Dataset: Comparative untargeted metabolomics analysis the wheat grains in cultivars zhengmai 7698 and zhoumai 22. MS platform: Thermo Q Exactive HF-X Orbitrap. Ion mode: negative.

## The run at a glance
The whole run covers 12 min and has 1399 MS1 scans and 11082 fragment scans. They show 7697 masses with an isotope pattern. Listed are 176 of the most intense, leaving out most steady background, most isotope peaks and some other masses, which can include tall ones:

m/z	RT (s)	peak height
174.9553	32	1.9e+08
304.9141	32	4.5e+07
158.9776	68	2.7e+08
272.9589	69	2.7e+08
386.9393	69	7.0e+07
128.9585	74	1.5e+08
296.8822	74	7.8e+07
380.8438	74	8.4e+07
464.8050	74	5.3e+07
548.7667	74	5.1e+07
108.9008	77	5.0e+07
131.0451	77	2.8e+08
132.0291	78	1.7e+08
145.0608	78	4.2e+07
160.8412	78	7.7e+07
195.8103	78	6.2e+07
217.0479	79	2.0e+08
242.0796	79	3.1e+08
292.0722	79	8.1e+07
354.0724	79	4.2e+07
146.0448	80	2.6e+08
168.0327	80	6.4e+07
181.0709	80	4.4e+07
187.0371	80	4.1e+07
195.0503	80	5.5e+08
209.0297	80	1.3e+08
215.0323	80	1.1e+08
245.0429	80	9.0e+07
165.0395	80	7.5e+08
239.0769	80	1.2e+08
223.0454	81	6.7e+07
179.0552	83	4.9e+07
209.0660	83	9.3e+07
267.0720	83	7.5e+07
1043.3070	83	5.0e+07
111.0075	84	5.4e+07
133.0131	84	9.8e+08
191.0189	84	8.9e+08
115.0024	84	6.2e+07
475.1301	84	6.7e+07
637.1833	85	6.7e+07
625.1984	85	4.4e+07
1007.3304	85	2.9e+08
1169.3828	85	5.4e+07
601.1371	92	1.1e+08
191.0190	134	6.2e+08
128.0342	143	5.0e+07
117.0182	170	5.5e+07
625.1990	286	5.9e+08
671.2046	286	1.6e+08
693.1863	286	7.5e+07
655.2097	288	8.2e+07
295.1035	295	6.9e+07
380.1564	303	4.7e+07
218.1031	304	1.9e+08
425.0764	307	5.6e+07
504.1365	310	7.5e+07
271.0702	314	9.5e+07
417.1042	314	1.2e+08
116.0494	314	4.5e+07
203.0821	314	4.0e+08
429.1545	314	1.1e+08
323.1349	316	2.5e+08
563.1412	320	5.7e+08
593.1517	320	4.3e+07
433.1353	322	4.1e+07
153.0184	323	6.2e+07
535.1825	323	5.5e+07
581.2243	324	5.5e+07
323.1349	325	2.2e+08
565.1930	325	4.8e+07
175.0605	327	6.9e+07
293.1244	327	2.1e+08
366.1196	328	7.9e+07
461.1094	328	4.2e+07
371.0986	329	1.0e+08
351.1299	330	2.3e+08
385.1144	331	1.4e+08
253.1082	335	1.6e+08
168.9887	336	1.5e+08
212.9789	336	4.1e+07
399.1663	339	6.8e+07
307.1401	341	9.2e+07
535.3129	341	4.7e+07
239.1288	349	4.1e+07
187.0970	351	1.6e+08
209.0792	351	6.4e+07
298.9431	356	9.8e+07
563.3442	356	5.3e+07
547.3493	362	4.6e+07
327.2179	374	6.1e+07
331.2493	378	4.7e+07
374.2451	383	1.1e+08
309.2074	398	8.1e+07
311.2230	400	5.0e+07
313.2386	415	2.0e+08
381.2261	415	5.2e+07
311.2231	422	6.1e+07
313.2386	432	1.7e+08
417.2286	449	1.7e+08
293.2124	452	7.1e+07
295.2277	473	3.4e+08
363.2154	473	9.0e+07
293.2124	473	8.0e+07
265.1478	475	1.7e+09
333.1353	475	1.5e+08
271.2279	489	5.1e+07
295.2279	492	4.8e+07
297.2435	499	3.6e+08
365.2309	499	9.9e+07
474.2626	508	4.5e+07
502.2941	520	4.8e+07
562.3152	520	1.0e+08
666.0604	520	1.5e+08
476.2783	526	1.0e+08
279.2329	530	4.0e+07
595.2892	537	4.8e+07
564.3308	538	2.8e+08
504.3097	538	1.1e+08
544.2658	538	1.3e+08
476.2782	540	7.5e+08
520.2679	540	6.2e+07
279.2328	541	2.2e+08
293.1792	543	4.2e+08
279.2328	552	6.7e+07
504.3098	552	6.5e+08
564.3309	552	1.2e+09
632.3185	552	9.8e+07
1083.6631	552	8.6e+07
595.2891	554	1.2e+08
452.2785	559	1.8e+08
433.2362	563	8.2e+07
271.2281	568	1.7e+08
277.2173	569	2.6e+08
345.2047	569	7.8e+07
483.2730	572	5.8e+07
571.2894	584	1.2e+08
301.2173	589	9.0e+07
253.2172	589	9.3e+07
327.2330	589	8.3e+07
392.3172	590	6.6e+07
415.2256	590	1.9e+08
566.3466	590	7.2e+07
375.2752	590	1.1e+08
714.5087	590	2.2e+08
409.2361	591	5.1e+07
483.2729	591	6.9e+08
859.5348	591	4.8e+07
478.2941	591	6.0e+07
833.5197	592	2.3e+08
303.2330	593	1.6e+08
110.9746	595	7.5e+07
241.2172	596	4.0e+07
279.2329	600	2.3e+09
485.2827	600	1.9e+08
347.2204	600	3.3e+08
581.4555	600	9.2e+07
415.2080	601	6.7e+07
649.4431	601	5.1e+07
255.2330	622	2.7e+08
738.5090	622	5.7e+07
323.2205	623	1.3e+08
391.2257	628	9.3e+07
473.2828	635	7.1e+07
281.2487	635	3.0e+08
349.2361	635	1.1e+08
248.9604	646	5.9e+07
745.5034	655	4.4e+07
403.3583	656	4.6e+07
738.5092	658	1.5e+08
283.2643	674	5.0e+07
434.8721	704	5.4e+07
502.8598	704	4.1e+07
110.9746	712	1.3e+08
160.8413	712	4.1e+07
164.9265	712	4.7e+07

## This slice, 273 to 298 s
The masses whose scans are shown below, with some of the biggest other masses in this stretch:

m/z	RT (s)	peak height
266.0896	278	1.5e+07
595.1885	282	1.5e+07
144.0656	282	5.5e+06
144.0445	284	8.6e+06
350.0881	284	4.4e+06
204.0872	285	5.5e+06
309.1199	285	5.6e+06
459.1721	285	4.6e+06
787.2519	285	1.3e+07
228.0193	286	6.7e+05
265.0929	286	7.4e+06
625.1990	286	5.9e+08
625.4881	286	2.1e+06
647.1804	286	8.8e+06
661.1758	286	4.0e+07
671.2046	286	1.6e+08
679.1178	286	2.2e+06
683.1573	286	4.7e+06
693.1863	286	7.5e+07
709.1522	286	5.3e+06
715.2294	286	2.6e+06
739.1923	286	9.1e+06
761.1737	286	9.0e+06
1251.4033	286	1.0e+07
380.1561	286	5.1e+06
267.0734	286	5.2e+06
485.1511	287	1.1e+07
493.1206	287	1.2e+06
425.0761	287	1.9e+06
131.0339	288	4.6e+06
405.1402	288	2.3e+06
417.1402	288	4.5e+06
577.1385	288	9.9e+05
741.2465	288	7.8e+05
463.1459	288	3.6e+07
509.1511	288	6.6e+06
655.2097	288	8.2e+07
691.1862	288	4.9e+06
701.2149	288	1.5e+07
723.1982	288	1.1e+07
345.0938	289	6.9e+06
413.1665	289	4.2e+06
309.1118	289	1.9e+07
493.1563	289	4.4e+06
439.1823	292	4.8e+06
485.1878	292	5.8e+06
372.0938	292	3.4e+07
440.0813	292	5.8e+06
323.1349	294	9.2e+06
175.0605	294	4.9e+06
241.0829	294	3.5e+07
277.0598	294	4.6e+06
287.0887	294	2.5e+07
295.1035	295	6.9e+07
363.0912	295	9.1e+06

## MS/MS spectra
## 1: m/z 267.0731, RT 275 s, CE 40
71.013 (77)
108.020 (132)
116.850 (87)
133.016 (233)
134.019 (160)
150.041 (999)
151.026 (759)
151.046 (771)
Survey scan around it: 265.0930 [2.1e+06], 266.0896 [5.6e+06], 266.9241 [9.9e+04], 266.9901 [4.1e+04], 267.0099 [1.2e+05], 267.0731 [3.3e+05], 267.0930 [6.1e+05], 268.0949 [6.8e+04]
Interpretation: Tentative composition C10H11N4O5-. (p = 0.78) The spectrum may be mixed.
Peak formulas, by exact mass: m/z 151.026 C5H3N4O2- | m/z 108.020 C4H2N3O- | m/z 71.013 C3H3O2-

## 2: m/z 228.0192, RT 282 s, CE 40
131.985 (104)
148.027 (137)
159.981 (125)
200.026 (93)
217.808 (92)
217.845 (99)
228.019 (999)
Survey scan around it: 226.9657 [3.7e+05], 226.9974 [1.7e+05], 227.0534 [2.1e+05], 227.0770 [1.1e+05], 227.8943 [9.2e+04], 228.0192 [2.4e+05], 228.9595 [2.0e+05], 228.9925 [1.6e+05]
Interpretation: Reads as inorganic or metal-containing ion. (p = 0.65) The spectrum may be mixed.

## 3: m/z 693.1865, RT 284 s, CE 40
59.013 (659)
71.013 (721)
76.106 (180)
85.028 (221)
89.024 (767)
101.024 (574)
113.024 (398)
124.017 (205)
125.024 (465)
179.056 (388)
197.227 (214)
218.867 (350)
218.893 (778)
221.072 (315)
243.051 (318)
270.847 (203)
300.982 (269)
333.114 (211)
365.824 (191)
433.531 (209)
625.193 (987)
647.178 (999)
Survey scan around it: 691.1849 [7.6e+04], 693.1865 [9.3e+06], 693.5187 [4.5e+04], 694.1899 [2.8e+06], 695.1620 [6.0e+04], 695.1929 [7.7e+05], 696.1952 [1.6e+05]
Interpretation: Ion formula C26H38NaO20-; adduct and structure open. This ion alone may not settle the call. (p = 0.93).
Peak formulas, by exact mass: m/z 647.178 C25H36NaO18- (CH2O2 lost) | m/z 333.114 C12H22NaO9- | m/z 197.227 C14H29- | m/z 179.056 C6H11O6- | m/z 125.024 C6H5O3- | m/z 113.024 C5H5O3- | m/z 101.024 C4H5O3- | m/z 89.024 C3H5O3- | m/z 85.028 C4H5O2- | m/z 71.013 C3H3O2- | m/z 59.013 C2H3O2-

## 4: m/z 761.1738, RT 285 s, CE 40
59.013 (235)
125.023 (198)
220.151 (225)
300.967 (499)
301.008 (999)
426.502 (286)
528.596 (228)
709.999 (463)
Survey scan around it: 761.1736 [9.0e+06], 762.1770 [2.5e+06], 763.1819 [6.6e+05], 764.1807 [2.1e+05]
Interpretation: Tentative composition C29H36F3O20-. This ion alone may not settle the call. (p = 0.67).
Peak formulas, by exact mass: m/z 125.023 C6H5O3- | m/z 59.013 C2H3O2-

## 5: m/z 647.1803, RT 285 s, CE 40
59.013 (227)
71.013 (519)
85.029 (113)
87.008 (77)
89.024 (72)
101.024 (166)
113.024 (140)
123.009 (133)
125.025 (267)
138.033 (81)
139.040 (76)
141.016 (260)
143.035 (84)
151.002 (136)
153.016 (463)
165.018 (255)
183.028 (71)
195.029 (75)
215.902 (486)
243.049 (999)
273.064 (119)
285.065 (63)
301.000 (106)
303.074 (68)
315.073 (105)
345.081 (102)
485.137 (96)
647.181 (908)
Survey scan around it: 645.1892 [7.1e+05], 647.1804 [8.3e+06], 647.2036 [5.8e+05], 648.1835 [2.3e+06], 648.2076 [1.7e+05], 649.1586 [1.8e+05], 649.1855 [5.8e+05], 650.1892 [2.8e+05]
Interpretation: Unassigned.

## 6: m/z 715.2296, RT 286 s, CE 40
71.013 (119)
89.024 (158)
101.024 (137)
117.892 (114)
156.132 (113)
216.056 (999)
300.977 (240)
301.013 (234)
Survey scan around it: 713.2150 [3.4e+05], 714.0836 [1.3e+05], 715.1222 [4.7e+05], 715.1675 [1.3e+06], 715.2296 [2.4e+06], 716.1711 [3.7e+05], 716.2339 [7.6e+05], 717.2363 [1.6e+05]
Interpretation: Tentative composition C28H43O21-. This ion alone may not settle the call. Much of the strong signal is not assigned to this ion.

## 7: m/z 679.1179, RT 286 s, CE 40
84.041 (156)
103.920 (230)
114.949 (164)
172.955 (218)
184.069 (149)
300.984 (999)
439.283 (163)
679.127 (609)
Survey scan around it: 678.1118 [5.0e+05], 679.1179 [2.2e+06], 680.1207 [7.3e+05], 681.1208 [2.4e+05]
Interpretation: Reads as inorganic or metal-containing ion. (p = 0.65)

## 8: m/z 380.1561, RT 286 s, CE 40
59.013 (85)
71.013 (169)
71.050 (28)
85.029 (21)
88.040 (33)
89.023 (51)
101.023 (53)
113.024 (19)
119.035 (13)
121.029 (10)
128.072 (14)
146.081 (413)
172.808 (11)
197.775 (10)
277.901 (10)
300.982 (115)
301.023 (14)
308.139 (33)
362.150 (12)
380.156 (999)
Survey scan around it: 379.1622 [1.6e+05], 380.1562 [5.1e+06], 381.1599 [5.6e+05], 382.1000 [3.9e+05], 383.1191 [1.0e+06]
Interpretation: Not annotated.

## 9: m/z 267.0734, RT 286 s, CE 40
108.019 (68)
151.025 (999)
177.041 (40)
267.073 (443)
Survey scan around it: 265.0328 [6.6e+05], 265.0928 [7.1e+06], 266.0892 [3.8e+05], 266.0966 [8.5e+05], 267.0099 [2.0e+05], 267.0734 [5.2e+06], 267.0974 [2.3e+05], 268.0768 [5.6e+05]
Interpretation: Ion formula C10H11N4O5-; adduct and structure open. (p = 1.00).
Peak formulas, by exact mass: m/z 267.073 C10H11N4O5- precursor | m/z 151.025 C5H3N4O2- | m/z 108.019 C4H2N3O-

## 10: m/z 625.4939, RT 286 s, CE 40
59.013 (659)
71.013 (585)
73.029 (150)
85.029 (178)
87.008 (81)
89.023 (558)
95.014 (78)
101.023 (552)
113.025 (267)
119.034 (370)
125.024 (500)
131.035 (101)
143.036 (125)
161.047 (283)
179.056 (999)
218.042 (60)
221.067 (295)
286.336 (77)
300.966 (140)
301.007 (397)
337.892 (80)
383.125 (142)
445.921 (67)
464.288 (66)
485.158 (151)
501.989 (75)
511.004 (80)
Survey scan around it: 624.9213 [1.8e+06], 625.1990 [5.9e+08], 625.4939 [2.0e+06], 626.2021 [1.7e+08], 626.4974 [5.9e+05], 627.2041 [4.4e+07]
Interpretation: Unknown. The spectrum may be mixed.

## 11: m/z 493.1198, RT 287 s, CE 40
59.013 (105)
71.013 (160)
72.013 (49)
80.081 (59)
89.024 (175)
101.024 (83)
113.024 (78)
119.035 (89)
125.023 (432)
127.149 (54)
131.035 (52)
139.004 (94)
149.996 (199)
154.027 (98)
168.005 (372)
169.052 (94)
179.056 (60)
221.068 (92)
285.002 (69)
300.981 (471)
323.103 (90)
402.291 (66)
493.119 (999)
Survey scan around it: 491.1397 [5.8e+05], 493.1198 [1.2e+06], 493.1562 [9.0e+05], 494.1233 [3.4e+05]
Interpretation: Tentative composition C19H25O15-. This scan alone may not settle the call. (p = 0.86).
Peak formulas, by exact mass: m/z 493.119 C19H25O15- precursor | m/z 168.005 C7H4O5-• | m/z 131.035 C5H7O4- | m/z 127.149 C9H19- | m/z 125.023 C6H5O3- | m/z 119.035 C4H7O4- | m/z 113.024 C5H5O3- | m/z 101.024 C4H5O3- | m/z 89.024 C3H5O3- | m/z 71.013 C3H3O2- | m/z 59.013 C2H3O2-
Possible structures for C19H26O15 [M-H]- (probability): O=C(O)c1cc(OC2OC(CO)C(O)C(O)C2O)c(O)c(OC2OC(CO)C(O)C(O)C2O)c1 (14%) | O=C(O)c1cc(O)c(O)c(OC2OC(COC3OC(CO)C(O)(CO)C3O)C(O)C(O)C2O)c1 (8%) | something else (78%)

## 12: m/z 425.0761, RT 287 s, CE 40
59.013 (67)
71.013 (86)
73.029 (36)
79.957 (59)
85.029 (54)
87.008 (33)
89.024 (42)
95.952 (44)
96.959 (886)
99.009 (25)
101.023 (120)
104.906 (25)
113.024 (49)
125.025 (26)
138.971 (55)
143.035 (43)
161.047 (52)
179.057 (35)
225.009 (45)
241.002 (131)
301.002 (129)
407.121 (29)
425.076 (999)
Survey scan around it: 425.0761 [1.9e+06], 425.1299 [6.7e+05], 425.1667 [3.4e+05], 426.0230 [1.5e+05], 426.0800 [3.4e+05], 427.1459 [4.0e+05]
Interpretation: Tentative composition C15H21O12S-. (p = 0.53).
Peak formulas, by exact mass: m/z 425.076 C15H21O12S- precursor | m/z 138.971 C2H3O5S- | m/z 113.024 C5H5O3- | m/z 101.023 C4H5O3- | m/z 96.959 HO4S- | m/z 89.024 C3H5O3- | m/z 85.029 C4H5O2- | m/z 73.029 C3H5O2- | m/z 71.013 C3H3O2- | m/z 59.013 C2H3O2-

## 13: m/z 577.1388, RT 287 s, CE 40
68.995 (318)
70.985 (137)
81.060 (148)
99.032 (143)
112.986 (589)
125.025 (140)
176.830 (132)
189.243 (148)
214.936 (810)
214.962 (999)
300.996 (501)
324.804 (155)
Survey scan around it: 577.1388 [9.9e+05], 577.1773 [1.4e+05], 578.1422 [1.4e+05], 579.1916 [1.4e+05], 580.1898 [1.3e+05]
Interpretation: Ion formula C21H28F3O15-; adduct and structure open. This ion alone may not settle the call. (p = 0.98).
Peak formulas, by exact mass: m/z 214.962 C4HF2O8- | m/z 125.025 C3H6FO4- | m/z 112.986 C2F3O2- | m/z 68.995 CF3-

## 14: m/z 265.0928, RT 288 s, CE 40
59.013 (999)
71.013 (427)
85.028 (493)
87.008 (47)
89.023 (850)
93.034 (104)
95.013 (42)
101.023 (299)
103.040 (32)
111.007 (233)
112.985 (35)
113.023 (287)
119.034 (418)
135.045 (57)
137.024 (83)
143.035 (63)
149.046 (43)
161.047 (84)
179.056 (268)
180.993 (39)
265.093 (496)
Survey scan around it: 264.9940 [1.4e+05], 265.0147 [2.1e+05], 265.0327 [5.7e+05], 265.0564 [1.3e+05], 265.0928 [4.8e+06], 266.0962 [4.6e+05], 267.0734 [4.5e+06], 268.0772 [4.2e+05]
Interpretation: C10H17O8-; most likely C10H18O8 as [M-H]-. No structure assigned. (p = 0.97). Class: Organooxygen compounds.
Peak formulas, by exact mass: m/z 265.093 C10H17O8- precursor | m/z 179.056 C6H11O6- (C4H6O2 lost) | m/z 143.035 C6H7O4- | m/z 137.024 C7H5O3- | m/z 135.045 C8H7O2- | m/z 119.034 C4H7O4- | m/z 113.023 C5H5O3- | m/z 111.007 C5H3O3- | m/z 101.023 C4H5O3- | m/z 95.013 C5H3O2- | m/z 93.034 C6H5O- | m/z 89.023 C3H5O3- | m/z 87.008 C3H3O3- | m/z 85.028 C4H5O2- | m/z 71.013 C3H3O2- | m/z 59.013 C2H3O2-
Possible structures for C10H18O8 [M-H]- (probability): CC(C)(OC1OC(CO)C(O)C(O)C1O)C(=O)O (12%) | something else (88%)

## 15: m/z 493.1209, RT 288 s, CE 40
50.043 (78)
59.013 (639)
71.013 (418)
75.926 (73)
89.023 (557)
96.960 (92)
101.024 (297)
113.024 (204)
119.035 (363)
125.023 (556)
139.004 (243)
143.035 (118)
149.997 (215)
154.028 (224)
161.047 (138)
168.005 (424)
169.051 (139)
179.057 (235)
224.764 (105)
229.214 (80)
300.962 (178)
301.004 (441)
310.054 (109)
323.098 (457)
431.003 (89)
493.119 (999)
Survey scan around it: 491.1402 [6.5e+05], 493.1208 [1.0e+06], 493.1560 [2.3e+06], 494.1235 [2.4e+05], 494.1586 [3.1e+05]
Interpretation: Tentative composition C19H25O15-. This scan alone may not settle the call. (p = 0.86) The spectrum may be mixed.
Peak formulas, by exact mass: m/z 493.119 C19H25O15- precursor | m/z 323.098 C12H19O10- | m/z 168.005 C7H4O5-• | m/z 125.023 C6H5O3- | m/z 119.035 C4H7O4- | m/z 113.024 C5H5O3- | m/z 101.024 C4H5O3- | m/z 89.023 C3H5O3- | m/z 71.013 C3H3O2- | m/z 59.013 C2H3O2-
Possible structures for C19H26O15 [M-H]- (probability): O=C(O)c1cc(OC2OC(CO)C(O)C(O)C2O)c(O)c(OC2OC(CO)C(O)C(O)C2O)c1 (14%) | O=C(O)c1cc(O)c(O)c(OC2OC(COC3OC(CO)C(O)(CO)C3O)C(O)C(O)C2O)c1 (8%) | something else (78%)

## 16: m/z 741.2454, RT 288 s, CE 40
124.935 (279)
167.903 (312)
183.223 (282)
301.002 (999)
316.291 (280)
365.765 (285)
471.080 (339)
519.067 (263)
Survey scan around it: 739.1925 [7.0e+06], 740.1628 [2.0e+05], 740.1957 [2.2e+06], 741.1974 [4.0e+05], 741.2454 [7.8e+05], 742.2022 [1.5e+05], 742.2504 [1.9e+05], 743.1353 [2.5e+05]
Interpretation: Tentative composition C30H45O21-. This ion alone may not settle the call. Much of the strong signal is not assigned to this ion.

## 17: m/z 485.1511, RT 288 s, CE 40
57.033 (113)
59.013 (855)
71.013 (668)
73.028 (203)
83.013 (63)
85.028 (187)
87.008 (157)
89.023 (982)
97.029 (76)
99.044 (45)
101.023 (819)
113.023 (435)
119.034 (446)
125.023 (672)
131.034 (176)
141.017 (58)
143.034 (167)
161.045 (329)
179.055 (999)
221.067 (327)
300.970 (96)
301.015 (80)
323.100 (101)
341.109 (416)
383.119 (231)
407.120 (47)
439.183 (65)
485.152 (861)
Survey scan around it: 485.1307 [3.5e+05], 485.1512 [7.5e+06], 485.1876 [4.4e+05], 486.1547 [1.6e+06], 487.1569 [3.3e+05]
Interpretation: Losses from the precursor: C12H20O10 to 161.045.

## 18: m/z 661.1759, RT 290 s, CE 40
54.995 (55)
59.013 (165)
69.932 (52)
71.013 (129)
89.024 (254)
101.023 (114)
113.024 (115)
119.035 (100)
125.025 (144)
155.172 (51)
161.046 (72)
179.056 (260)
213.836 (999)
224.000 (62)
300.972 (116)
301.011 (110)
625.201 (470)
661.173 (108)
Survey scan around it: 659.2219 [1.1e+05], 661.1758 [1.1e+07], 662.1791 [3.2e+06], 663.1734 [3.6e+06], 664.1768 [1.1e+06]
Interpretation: Tentative composition C25H38ClO18-.

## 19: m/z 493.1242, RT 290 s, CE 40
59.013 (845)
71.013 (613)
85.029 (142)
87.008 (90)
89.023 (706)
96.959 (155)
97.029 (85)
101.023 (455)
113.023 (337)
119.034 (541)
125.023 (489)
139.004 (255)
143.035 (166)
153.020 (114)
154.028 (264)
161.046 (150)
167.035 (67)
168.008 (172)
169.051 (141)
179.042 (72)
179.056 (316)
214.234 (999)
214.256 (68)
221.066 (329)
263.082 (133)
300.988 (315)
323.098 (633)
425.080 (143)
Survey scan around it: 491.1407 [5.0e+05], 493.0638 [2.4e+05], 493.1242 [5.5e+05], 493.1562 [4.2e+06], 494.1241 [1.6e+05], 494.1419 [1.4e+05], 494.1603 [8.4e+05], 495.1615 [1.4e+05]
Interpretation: No confident match or formula. The spectrum may be mixed.

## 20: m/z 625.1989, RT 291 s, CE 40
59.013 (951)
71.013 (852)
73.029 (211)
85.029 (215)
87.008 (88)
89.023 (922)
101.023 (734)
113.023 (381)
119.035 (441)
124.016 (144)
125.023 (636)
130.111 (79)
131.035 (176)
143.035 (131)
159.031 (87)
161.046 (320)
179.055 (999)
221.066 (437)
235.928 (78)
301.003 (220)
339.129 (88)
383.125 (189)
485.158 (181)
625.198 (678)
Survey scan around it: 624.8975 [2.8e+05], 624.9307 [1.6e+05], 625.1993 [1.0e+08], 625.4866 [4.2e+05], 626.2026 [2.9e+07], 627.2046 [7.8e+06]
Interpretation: Comes out with scan 18, and together they fit one molecule, C25H38O18, as [M+Cl]- there and [M-H]- here. Tentatively COc1ccc(OC2OC(COC3OC(COC4OC(CO)C(O)C(O)C4O)C(O)C(O)C3O)C(O)C(O)C2O)cc1O or a related isomer (C25H38O18, [M-H]-). (p = 0.51).
Peak formulas, by exact mass: m/z 625.198 C25H37O18- precursor | m/z 221.066 C8H13O7- | m/z 179.055 C6H11O6- | m/z 143.035 C6H7O4- | m/z 131.035 C5H7O4- | m/z 125.023 C6H5O3- | m/z 124.016 C6H4O3-• | m/z 113.023 C5H5O3- | m/z 101.023 C4H5O3- | m/z 89.023 C3H5O3- | m/z 87.008 C3H3O3- | m/z 85.029 C4H5O2- | m/z 73.029 C3H5O2- | m/z 71.013 C3H3O2- | m/z 59.013 C2H3O2-

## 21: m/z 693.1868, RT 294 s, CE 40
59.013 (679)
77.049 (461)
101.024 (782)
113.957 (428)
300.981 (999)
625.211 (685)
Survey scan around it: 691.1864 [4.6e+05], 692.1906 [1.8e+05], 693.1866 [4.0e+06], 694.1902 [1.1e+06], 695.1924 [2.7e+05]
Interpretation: Appears at about the same time as scan 20, and together they fit one molecule, C25H38O18, as [M-H]- there and [M-H+HCOONa]- here. So this ion is probably C26H38NaO20-.
Peak formulas, by exact mass: m/z 101.024 C4H5O3- | m/z 59.013 C2H3O2-

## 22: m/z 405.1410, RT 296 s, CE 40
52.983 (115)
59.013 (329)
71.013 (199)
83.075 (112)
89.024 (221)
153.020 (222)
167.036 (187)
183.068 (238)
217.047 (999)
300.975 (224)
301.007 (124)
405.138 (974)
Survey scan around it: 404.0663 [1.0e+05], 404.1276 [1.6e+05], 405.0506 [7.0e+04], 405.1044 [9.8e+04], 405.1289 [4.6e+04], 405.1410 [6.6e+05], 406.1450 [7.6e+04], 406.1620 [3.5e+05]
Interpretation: No annotation.

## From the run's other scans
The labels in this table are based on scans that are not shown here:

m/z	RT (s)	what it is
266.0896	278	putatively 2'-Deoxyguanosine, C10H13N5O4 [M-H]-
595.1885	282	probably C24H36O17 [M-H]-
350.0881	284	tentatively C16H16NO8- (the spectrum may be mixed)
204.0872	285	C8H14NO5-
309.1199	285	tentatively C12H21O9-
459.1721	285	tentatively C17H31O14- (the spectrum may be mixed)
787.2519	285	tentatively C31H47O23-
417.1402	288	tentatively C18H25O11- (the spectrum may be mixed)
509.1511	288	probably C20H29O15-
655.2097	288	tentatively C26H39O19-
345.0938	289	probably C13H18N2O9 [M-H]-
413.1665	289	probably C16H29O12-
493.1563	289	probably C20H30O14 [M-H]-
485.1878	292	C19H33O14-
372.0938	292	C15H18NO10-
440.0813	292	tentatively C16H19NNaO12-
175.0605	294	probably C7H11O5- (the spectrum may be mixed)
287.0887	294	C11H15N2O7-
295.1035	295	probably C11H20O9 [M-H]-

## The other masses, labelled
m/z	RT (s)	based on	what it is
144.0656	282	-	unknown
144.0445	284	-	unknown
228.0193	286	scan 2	probably an inorganic or metal-containing ion
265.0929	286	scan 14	probably C10H18O8 [M-H]-
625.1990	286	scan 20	tentatively COc1ccc(OC2OC(COC3OC(COC4OC(CO)C(O)C(O)C4O)C(O)C(O)C3O)C(O)C(O)C2O)cc1O or an isomer, C25H38O18 [M-H]-
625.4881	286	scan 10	unknown
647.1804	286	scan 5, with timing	probably [M+Na-2H]- of the molecule that gives 625.1990 (C25H38O18)
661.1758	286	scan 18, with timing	probably [M+Cl]- of the molecule that gives 625.1990 (C25H38O18)
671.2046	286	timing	probably [M+HCOO]- of the molecule that gives 625.1990 (C25H38O18)
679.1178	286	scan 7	probably an inorganic or metal-containing ion
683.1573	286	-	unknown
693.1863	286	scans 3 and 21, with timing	probably [M-H+HCOONa]- of the molecule that gives 625.1990 (C25H38O18)
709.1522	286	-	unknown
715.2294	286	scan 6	tentatively C28H43O21- (the spectrum may be mixed)
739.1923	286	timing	probably [M+CF3COO]- of the molecule that gives 625.1990 (C25H38O18)
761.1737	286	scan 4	tentatively C29H36F3O20-
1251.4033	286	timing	probably [2M-H]- of the molecule that gives 625.1990 (C25H38O18)
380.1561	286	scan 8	unknown
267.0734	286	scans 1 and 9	tentatively C10H11N4O5- (the spectrum may be mixed)
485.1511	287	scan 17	unknown
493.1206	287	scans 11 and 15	tentatively C19H25O15-
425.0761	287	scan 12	tentatively C15H21O12S-
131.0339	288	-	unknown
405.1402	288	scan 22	unknown
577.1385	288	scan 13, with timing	probably C21H28F3O15-, though it may just be [M+HCOO+HCOONa]- of the molecule that gives 509.1511 (C19H28O13)
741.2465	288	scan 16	tentatively C30H45O21- (the spectrum may be mixed)
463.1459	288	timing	probably [M-H]- of the molecule that gives 509.1511 (C19H28O13)
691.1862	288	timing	probably [M+Cl]- of the molecule that gives 655.2097 (tentatively C26H40O19)
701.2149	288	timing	probably [M+HCOO]- of the molecule that gives 655.2097 (tentatively C26H40O19)
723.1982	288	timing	probably [M-H+HCOONa]- of the molecule that gives 655.2097 (tentatively C26H40O19)
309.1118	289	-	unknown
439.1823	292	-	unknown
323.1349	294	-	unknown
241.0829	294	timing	probably [M-H]- of the molecule that gives 287.0887 (C10H14N2O5)
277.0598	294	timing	probably [M+Cl]- of the molecule that gives 287.0887 (C10H14N2O5)
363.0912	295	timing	probably [M-H+HCOONa]- of the molecule that gives 295.1035 (C11H20O9)

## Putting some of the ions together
- At 286 s, 7 masses probably come from one molecule, tentatively COc1ccc(OC2OC(COC3OC(COC4OC(CO)C(O)C(O)C4O)C(O)C(O)C3O)C(O)C(O)C2O)cc1O or an isomer (C25H38O18): 625.1990 [M-H]-, 671.2046 [M+HCOO]-, 661.1758 [M+Cl]-, 647.1804 [M+Na-2H]-, 693.1863 [M-H+HCOONa]-, 739.1923 [M+CF3COO]- and 1251.4033 [2M-H]-.
- At 288 s, 4 masses probably come from one molecule, C26H40O19: 655.2097 [M-H]-, 701.2149 [M+HCOO]-, 691.1862 [M+Cl]- and 723.1982 [M-H+HCOONa]-.
- At 288 s, 2 masses probably come from one molecule, C19H28O13: 509.1511 [M+HCOO]- and 463.1459 [M-H]-.
- At 294 s, 3 masses probably come from one molecule, C10H14N2O5: 287.0887 [M+HCOO]-, 241.0829 [M-H]- and 277.0598 [M+Cl]-.
- At 295 s, 2 masses probably come from one molecule, C11H20O9: 295.1035 [M-H]- and 363.0912 [M-H+HCOONa]-.